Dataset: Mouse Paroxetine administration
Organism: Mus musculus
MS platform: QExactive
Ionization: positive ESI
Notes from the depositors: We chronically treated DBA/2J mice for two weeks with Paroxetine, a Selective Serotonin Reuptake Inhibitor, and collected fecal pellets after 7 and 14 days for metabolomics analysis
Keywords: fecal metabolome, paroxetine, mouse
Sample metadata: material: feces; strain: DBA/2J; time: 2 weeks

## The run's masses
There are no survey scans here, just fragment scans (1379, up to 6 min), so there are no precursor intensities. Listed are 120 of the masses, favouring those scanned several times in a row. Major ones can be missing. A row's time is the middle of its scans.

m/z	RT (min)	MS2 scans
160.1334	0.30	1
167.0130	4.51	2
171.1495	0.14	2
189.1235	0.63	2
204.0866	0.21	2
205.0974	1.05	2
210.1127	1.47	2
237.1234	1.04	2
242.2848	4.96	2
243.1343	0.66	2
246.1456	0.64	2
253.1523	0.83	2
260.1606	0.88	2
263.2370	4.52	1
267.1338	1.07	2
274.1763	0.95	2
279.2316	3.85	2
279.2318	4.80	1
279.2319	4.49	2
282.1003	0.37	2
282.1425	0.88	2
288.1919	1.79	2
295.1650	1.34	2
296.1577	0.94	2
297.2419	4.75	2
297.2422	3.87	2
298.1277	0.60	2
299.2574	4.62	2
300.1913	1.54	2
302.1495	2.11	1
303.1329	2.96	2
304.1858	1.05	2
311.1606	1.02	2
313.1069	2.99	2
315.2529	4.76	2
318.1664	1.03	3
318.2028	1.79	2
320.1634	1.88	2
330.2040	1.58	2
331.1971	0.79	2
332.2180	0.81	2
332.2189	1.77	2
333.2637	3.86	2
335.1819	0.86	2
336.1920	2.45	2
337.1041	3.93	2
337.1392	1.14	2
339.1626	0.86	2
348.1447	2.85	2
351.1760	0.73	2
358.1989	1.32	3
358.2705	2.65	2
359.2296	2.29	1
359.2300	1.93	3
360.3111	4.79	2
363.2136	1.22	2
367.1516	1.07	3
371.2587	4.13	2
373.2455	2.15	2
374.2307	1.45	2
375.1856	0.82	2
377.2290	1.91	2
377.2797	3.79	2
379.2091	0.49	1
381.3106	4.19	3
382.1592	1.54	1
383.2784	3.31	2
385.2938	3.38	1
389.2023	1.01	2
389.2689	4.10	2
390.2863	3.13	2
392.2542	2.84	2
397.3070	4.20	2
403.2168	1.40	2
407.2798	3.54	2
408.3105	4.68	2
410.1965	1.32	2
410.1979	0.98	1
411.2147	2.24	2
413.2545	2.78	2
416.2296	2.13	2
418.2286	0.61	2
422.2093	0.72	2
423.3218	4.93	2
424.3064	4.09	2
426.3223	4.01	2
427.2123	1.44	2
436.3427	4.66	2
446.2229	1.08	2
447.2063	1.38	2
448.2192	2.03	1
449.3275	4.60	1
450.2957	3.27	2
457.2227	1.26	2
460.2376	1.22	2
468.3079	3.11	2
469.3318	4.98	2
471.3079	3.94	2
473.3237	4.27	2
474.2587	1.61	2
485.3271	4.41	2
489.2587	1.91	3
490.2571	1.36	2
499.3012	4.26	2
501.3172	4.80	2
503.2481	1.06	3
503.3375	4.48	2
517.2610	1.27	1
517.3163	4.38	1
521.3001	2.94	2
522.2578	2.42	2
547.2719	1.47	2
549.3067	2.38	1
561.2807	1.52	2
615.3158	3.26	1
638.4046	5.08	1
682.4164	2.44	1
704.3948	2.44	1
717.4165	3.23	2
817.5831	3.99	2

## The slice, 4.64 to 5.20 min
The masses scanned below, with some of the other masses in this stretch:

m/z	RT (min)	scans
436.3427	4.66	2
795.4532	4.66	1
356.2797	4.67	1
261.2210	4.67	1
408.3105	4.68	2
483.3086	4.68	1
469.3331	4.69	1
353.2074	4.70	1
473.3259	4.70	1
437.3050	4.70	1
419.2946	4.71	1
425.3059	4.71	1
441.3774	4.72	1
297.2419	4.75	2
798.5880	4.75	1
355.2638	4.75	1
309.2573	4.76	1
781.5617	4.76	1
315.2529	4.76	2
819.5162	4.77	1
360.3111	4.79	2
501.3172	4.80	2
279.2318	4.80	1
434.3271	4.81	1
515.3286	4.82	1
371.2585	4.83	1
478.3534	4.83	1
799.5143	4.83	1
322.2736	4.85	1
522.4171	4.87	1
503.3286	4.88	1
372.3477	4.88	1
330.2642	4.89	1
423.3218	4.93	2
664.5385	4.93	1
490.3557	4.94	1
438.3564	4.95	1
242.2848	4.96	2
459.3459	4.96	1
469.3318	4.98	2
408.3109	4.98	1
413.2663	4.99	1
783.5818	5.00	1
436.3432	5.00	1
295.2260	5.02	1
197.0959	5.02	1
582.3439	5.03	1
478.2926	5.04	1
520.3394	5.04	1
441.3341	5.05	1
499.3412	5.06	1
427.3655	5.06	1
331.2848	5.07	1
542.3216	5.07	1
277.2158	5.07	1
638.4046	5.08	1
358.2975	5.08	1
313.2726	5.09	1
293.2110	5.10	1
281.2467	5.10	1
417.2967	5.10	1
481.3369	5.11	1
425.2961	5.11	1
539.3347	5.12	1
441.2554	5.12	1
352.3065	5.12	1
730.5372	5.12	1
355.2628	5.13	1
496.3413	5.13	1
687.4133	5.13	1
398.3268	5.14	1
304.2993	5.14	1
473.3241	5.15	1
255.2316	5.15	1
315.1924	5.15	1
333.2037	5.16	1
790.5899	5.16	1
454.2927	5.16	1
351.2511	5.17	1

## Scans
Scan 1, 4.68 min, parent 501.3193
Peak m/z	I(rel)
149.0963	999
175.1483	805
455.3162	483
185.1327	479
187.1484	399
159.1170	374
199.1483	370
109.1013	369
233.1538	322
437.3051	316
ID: Level 3: related to the [M+H]+ ion of ilexgeninA, CC1CCC2(C(=O)O)CCC3(C)C(=CCC4C5(C)CCC(O)C(C)(C(=O)O)C5CCC43C)C2C1(C)O, with -H2 (-2.0157 Da). Likely C30H44O6, observed as [M+H]+. The scaffold is a hypothesis.

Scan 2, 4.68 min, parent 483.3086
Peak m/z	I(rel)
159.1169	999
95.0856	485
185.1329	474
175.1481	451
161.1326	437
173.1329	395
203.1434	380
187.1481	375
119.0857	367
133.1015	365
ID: Composition C30H43O5+; not identified further. (p = 0.99)

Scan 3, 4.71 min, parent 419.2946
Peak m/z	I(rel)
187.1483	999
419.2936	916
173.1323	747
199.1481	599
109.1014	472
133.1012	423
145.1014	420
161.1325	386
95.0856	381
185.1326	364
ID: Composition C29H39O2+; not identified further. (p = 0.91)

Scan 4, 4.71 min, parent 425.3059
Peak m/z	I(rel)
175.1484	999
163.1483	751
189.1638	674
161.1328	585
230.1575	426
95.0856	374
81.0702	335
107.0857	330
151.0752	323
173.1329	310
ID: C28H41O3+; most likely C28H40O3 as [M+H]+. No structure assigned. (p = 0.85)

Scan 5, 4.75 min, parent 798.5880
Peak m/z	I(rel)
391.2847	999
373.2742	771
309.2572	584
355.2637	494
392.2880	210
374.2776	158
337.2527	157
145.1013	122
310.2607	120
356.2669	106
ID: [2M+NH4]+ of C24H38O4; probably 12-Ketolithocholic acid, CC(CCC(=O)O)C1CCC2C3CCC4CC(O)CCC4(C)C3CC(=O)C12C or a near isomer. (p = 0.76) Likely class: Steroids and steroid derivatives. This ion alone may not settle the call.

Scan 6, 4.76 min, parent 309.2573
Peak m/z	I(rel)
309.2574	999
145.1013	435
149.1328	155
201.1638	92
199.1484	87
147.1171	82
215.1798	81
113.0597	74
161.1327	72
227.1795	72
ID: Composition C23H33+; not identified further. Possibly formed in the source. (p = 0.94)

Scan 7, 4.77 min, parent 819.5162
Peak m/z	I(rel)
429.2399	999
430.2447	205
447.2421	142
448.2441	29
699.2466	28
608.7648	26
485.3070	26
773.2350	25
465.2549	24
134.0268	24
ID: Appears at about the same time as scan 5, and together they fit one molecule, C24H38O4, as [2M+NH4]+ there and [2M+K]+ here. So this ion is probably C48H76KO8+.

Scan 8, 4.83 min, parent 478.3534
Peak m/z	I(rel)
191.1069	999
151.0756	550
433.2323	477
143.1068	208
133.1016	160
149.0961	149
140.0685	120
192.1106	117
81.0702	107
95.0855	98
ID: C28H48NO5+; most likely C28H44O5 as [M+NH4]+. No structure assigned. (p = 0.97) Likely class: Prenol lipids.

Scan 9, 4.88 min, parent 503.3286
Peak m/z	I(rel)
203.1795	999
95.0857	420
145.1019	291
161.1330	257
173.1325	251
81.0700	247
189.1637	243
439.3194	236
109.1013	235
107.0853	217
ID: Best formula C31H47ClO3 as [M+H]+; not identified further.

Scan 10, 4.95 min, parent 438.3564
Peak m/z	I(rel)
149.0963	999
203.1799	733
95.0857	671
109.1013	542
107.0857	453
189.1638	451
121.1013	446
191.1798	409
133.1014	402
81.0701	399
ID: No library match. Candidate ion formulas, none certain: C26H48NO4+ 0.74. Low-mass fragments fit 133.1014 C10H13+, 121.1013 C9H13+, 109.1013 C8H13+, 107.0857 C8H11+, 95.0857 C7H11+.

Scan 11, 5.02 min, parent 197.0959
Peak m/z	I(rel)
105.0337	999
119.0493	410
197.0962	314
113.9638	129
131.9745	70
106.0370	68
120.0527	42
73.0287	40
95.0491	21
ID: C14H13O+; most likely C14H12O as [M+H]+. No structure assigned. (p = 0.95). Likely class: Benzene and substituted derivatives.
Possible structures for C14H12O [M+H]+ (probability):
  0.48 4-Methylbenzophenone, Cc1ccc(C(=O)c2ccccc2)cc1
  0.05 (3-methylphenyl)-phenylmethanone, Cc1cccc(C(=O)c2ccccc2)c1
  0.03 (6-methylidenecyclohexa-2,4-dien-1-ylidene)-phenylmethanol, C=c1ccccc1=C(O)c1ccccc1
  0.44 other

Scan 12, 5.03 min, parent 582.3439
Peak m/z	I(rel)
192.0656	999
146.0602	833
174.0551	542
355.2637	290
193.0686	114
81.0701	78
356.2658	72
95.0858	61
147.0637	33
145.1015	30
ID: C34H48NO7+; most likely C34H47NO7 as [M+H]+. No structure assigned. (p = 0.95). Likely class: Steroids and steroid derivatives.
Possible structures for C34H47NO7 [M+H]+ (probability):
  0.17 CC(CCC(=O)O)C1CCC2C3C(O)CC4CC(OC(=O)CC5C(=O)Nc6ccccc65)CCC4(C)C3CC(O)C12C (in silico)
  0.83 other

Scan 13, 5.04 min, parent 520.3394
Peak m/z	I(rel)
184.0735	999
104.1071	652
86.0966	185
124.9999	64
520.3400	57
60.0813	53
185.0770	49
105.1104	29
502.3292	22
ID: [M+H]+ of LPC 18:2, C26H50NO7P (rule-based lipid annotation).

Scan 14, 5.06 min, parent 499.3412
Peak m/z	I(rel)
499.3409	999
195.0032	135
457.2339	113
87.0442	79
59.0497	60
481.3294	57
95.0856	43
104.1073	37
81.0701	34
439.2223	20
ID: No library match. No confident formula. Mass differences fit H2O to 481.3294. Low-mass fragments fit 104.1073 C5H14NO+, 95.0856 C7H11+, 87.0442 C4H7O2+, 81.0701 C6H9+, 59.0497 C3H7O+.

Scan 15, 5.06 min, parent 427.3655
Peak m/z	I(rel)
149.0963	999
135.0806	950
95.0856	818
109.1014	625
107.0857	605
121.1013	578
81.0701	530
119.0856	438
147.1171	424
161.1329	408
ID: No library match. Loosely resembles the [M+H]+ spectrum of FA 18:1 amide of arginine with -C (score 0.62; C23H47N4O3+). Candidate ion formulas, none certain: C23H47N4O3+ 0.72. The first would be C23H46N4O3 as [M+H]+. Low-mass fragments fit 149.0963 C10H13O+, 121.1013 C9H13+, 109.1014 C8H13+, 107.0857 C8H11+, 95.0856 C7H11+.

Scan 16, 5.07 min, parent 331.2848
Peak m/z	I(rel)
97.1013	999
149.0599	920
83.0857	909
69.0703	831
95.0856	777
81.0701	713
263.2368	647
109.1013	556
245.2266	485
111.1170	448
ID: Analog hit: Nephromopsic acid | CCCCCCCCCCCCCC1OC(=O)C(C)C1C(=O)O | [M+CH3OH+H]+ | delta -27.9949 | -CO. So [M+CH3OH+H]+ of C18H34O3. The link is tentative.

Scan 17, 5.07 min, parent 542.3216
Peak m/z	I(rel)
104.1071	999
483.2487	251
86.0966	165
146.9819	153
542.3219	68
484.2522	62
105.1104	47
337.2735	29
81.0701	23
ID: Comes out with scan 13, and the two masses fit one molecule, C26H50NO7P, as [M+H]+ there and [M+Na]+ here. That would make the ion C26H50NNaO7P+.

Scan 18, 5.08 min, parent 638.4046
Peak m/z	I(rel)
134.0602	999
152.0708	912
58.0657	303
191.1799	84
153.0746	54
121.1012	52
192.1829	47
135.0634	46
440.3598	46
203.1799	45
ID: C38H56NO7+; most likely C38H55NO7 as [M+H]+. No structure assigned. (p = 0.92). Likely class: Prenol lipids.
Possible structures for C38H55NO7 [M+H]+ (probability):
  0.44 CNc1ccccc1C(=O)OC1CC2(C)C(O)CC3(C)C(C(=O)CC4C5(C)CCC(O)C(C)(CO)C5CCC43C)C2CC1(C)C=O
  0.18 CNc1ccccc1C(=O)OC1CC2(C)C(O)CC3(C)C4(C)CCC5C(C)(CO)C(O)CCC5(C)C4CC4OC43C2CC1(C)C=O
  0.38 other

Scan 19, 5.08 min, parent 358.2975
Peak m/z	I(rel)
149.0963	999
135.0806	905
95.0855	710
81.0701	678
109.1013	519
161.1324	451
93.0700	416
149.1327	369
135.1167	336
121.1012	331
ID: C20H40NO4+; most likely C20H36O4 as [M+NH4]+. No structure assigned. A better scan would help confirm this. (p = 0.79)

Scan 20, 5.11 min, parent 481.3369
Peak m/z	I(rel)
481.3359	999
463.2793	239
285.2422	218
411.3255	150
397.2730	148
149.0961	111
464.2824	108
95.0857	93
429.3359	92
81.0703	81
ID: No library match. No confident formula. Low-mass fragments fit 95.0857 C7H11+, 81.0703 C6H9+.

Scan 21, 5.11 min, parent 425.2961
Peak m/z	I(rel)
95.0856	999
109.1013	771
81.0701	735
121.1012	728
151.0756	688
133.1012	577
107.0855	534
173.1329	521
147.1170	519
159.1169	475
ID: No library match. No confident formula. Low-mass fragments fit 133.1012 C10H13+, 121.1012 C9H13+, 109.1013 C8H13+, 95.0856 C7H11+, 81.0701 C6H9+.

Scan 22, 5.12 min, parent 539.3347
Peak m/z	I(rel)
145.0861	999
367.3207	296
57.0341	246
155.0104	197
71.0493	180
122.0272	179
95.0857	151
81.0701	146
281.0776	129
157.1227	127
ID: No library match. No confident formula. Low-mass fragments fit 157.1227 C9H17O2+, 95.0857 C7H11+, 81.0701 C6H9+, 71.0493 C4H7O+, 57.0341 C3H5O+.

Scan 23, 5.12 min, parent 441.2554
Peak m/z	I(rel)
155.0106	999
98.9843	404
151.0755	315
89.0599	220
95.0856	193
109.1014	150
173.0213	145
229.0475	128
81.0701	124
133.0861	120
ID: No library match. No confident formula. Low-mass fragments fit 109.1014 C8H13+, 95.0856 C7H11+, 89.0599 C4H9O2+, 81.0701 C6H9+.

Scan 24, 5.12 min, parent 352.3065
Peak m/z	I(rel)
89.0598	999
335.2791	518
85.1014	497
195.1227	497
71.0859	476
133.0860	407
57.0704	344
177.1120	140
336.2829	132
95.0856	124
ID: Tentatively 2-[2-[2-(2-decoxyethoxy)ethoxy]ethoxy]ethanol, CCCCCCCCCCOCCOCCOCCOCCO or a related isomer (C18H38O5, [M+NH4]+). (p = 0.58) Likely class: Organooxygen compounds.

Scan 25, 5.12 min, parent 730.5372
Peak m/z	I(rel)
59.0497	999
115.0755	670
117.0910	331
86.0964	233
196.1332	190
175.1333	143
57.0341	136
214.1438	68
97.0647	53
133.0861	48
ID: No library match. Candidate ion formulas, none certain: C40H77NO8P+ 0.77; C42H72N3O7+ 0.10. The first would be C40H76NO8P as [M+H]+. Low-mass fragments fit 115.0755 C6H11O2+, 86.0964 C5H12N+, 59.0497 C3H7O+, 57.0341 C3H5O+.

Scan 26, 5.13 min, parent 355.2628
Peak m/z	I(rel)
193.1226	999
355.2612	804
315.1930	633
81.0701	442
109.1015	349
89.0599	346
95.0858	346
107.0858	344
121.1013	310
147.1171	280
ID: Ion formula probably C24H35O2+. (p = 0.70)

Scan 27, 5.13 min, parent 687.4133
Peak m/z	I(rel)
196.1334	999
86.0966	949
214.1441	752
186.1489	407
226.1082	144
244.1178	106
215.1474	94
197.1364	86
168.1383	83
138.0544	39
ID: C33H59N4O11+; most likely C33H55N3O11 as [M+NH4]+. No structure assigned. (p = 0.93). Likely class: Peptidomimetics.
Possible structures for C33H55N3O11 [M+NH4]+ (probability):
  0.20 CC(C)C1OC(=O)C(C(C)C)N(C)C(=O)C(C(C)C)OC(=O)C(C(C)C(=O)O)N(C)C(=O)C(C(C)C)OC(=O)C(C(C)C)N(C)C1=O (in silico)
  0.03 CC(C)C1OC(=O)C(C(C)C)N(C)C(=O)C(C(C)C)OC(=O)C(C(C)C)N(C)C(=O)C(C(C)C(=O)O)OC(=O)C(C(C)C)N(C)C1=O (in silico)
  0.77 other

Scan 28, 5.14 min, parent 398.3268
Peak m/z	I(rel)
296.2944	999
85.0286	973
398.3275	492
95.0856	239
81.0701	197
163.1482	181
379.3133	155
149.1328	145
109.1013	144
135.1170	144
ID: Ion formula probably C23H44NO4+. (p = 0.87) Likely class: Fatty Acyls. A better scan would help confirm this.

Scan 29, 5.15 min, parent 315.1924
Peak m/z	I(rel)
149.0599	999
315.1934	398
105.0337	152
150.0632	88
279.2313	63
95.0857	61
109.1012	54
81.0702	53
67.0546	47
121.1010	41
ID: Ion formula probably C18H28NaO3+. This ion alone may not settle the call. (p = 0.88)

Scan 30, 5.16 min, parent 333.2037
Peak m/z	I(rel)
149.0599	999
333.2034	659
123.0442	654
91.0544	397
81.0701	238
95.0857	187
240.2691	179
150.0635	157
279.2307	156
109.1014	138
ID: Ion formula probably C18H30NaO4+. (p = 0.58)

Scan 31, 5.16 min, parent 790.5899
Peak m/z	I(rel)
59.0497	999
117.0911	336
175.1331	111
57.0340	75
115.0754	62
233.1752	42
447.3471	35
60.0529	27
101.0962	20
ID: [M+NH4]+ of C39H80O14, probably CC(O)COC(C)COC(C)COC(C)COC(C)COC(C)COC(C)COC(C)COC(C)COC(C)COC(C)COC(C)COC(C)CO. (p = 0.77). Likely class: Organooxygen compounds.
Possible structures for C39H80O14 [M+NH4]+ (probability):
  0.77 CC(O)COC(C)COC(C)COC(C)COC(C)COC(C)COC(C)COC(C)COC(C)COC(C)COC(C)COC(C)COC(C)CO
  0.23 other

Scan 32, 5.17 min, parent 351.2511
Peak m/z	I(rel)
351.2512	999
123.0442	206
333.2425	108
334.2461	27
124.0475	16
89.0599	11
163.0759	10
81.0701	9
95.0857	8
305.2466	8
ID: Ion formula probably C19H36NaO4+. This ion alone may not settle the call. (p = 0.83)

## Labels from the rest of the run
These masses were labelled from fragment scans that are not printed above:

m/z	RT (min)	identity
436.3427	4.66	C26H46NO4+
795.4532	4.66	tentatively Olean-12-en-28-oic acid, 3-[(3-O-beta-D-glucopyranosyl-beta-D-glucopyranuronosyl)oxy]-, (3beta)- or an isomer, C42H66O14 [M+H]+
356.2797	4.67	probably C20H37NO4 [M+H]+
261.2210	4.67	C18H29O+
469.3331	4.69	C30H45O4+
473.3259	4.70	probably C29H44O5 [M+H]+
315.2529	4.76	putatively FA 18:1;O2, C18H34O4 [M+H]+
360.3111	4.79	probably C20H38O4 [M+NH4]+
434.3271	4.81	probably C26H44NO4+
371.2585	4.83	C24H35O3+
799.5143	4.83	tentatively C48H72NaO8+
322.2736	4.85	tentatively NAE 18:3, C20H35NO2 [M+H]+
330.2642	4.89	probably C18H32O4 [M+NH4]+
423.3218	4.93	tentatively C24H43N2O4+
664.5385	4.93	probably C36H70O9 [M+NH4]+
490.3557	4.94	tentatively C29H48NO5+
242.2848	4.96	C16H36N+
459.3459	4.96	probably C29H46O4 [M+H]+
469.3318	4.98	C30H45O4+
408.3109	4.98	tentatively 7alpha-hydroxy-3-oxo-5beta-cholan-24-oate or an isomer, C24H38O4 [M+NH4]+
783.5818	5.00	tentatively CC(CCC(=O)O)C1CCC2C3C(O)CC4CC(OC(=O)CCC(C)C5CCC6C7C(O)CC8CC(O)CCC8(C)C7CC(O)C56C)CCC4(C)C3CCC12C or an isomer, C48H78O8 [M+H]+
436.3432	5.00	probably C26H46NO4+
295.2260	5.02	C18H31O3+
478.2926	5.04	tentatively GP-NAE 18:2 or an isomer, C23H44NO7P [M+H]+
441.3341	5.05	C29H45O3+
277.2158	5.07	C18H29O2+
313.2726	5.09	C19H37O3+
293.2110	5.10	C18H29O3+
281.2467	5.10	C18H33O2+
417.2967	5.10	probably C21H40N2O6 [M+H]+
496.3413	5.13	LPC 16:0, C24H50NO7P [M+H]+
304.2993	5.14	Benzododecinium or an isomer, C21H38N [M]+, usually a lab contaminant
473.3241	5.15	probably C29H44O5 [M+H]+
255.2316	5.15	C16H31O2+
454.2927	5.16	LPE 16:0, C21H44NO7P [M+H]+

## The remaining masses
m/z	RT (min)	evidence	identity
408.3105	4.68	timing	probably [M+NH4]+ of the molecule that gives 798.5880 (likely 12-Ketolithocholic acid or an isomer)
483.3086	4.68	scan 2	C30H43O5+
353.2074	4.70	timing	probably [M+K]+ of the molecule that gives 315.2529 (putatively FA 18:1;O2)
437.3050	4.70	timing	probably [M+H-2H2O]+ of the molecule that gives 473.3259 (C29H44O5)
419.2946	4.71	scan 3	C29H39O2+
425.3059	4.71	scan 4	probably C28H40O3 [M+H]+
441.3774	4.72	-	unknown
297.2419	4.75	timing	probably [M+H-H2O]+ of the molecule that gives 315.2529 (putatively FA 18:1;O2)
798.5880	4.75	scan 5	likely 12-Ketolithocholic acid or an isomer, C24H38O4 [2M+NH4]+
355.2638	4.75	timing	probably [M+H-2H2O]+ of the molecule that gives 798.5880 (likely 12-Ketolithocholic acid or an isomer)
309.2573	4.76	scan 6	probably C23H33+
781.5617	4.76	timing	probably [2M+H]+ of the molecule that gives 798.5880 (likely 12-Ketolithocholic acid or an isomer)
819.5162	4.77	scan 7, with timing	probably [2M+K]+ of the molecule that gives 798.5880 (likely 12-Ketolithocholic acid or an isomer)
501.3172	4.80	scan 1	probably C30H44O6 [M+H]+
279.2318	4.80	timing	probably [M+H-2H2O]+ of the molecule that gives 315.2529 (putatively FA 18:1;O2)
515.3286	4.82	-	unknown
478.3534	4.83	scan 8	probably C28H44O5 [M+NH4]+
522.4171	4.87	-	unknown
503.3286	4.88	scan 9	probably C31H47ClO3 [M+H]+
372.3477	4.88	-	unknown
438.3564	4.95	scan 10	unknown
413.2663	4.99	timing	probably [M+Na]+ of the molecule that gives 408.3109 (tentatively 7alpha-hydroxy-3-oxo-5beta-cholan-24-oate or an isomer)
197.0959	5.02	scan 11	probably C14H12O [M+H]+
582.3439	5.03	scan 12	probably C34H47NO7 [M+H]+
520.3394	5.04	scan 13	LPC 18:2, C26H50NO7P [M+H]+
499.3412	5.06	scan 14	unknown
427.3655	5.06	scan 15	unknown
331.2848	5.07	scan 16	probably C18H34O3 [M+CH3OH+H]+
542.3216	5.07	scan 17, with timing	probably [M+Na]+ of the molecule that gives 520.3394 (LPC 18:2)
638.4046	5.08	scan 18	probably C38H55NO7 [M+H]+
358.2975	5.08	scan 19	probably C20H36O4 [M+NH4]+
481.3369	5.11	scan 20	unknown
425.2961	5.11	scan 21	unknown
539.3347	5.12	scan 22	unknown
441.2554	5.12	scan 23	unknown
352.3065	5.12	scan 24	tentatively 2-[2-[2-(2-decoxyethoxy)ethoxy]ethoxy]ethanol or an isomer, C18H38O5 [M+NH4]+, usually a lab contaminant
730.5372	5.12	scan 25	unknown
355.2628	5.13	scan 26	tentatively C24H35O2+
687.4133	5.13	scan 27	probably C33H55N3O11 [M+NH4]+
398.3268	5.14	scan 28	tentatively C23H44NO4+
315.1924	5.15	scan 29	tentatively C18H28NaO3+
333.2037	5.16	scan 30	tentatively C18H30NaO4+
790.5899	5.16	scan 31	likely CC(O)COC(C)COC(C)COC(C)COC(C)COC(C)COC(C)COC(C)COC(C)COC(C)COC(C)COC(C)COC(C)CO, C39H80O14 [M+NH4]+, usually a lab contaminant
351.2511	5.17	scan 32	tentatively C19H36NaO4+

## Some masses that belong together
- At 4.70 min, 2 masses probably come from one molecule, C29H44O5: 473.3259 [M+H]+ and 437.3050 [M+H-2H2O]+.
- At 4.75 min, 5 masses probably come from one molecule, likely 12-Ketolithocholic acid or an isomer (C24H38O4): 798.5880 [2M+NH4]+, 408.3105 [M+NH4]+, 355.2638 [M+H-2H2O]+, 781.5617 [2M+H]+ and 819.5162 [2M+K]+.
- At 4.76 min, 4 masses probably come from one molecule, putatively FA 18:1;O2 (C18H34O4): 315.2529 [M+H]+, 353.2074 [M+K]+, 297.2419 [M+H-H2O]+ and 279.2318 [M+H-2H2O]+.
- At 4.98 min, 2 masses probably come from one molecule, tentatively 7alpha-hydroxy-3-oxo-5beta-cholan-24-oate or an isomer (C24H38O4): 408.3109 [M+NH4]+ and 413.2663 [M+Na]+.
- At 5.04 min, 2 masses probably come from one molecule, LPC 18:2 (C26H50NO7P): 520.3394 [M+H]+ and 542.3216 [M+Na]+.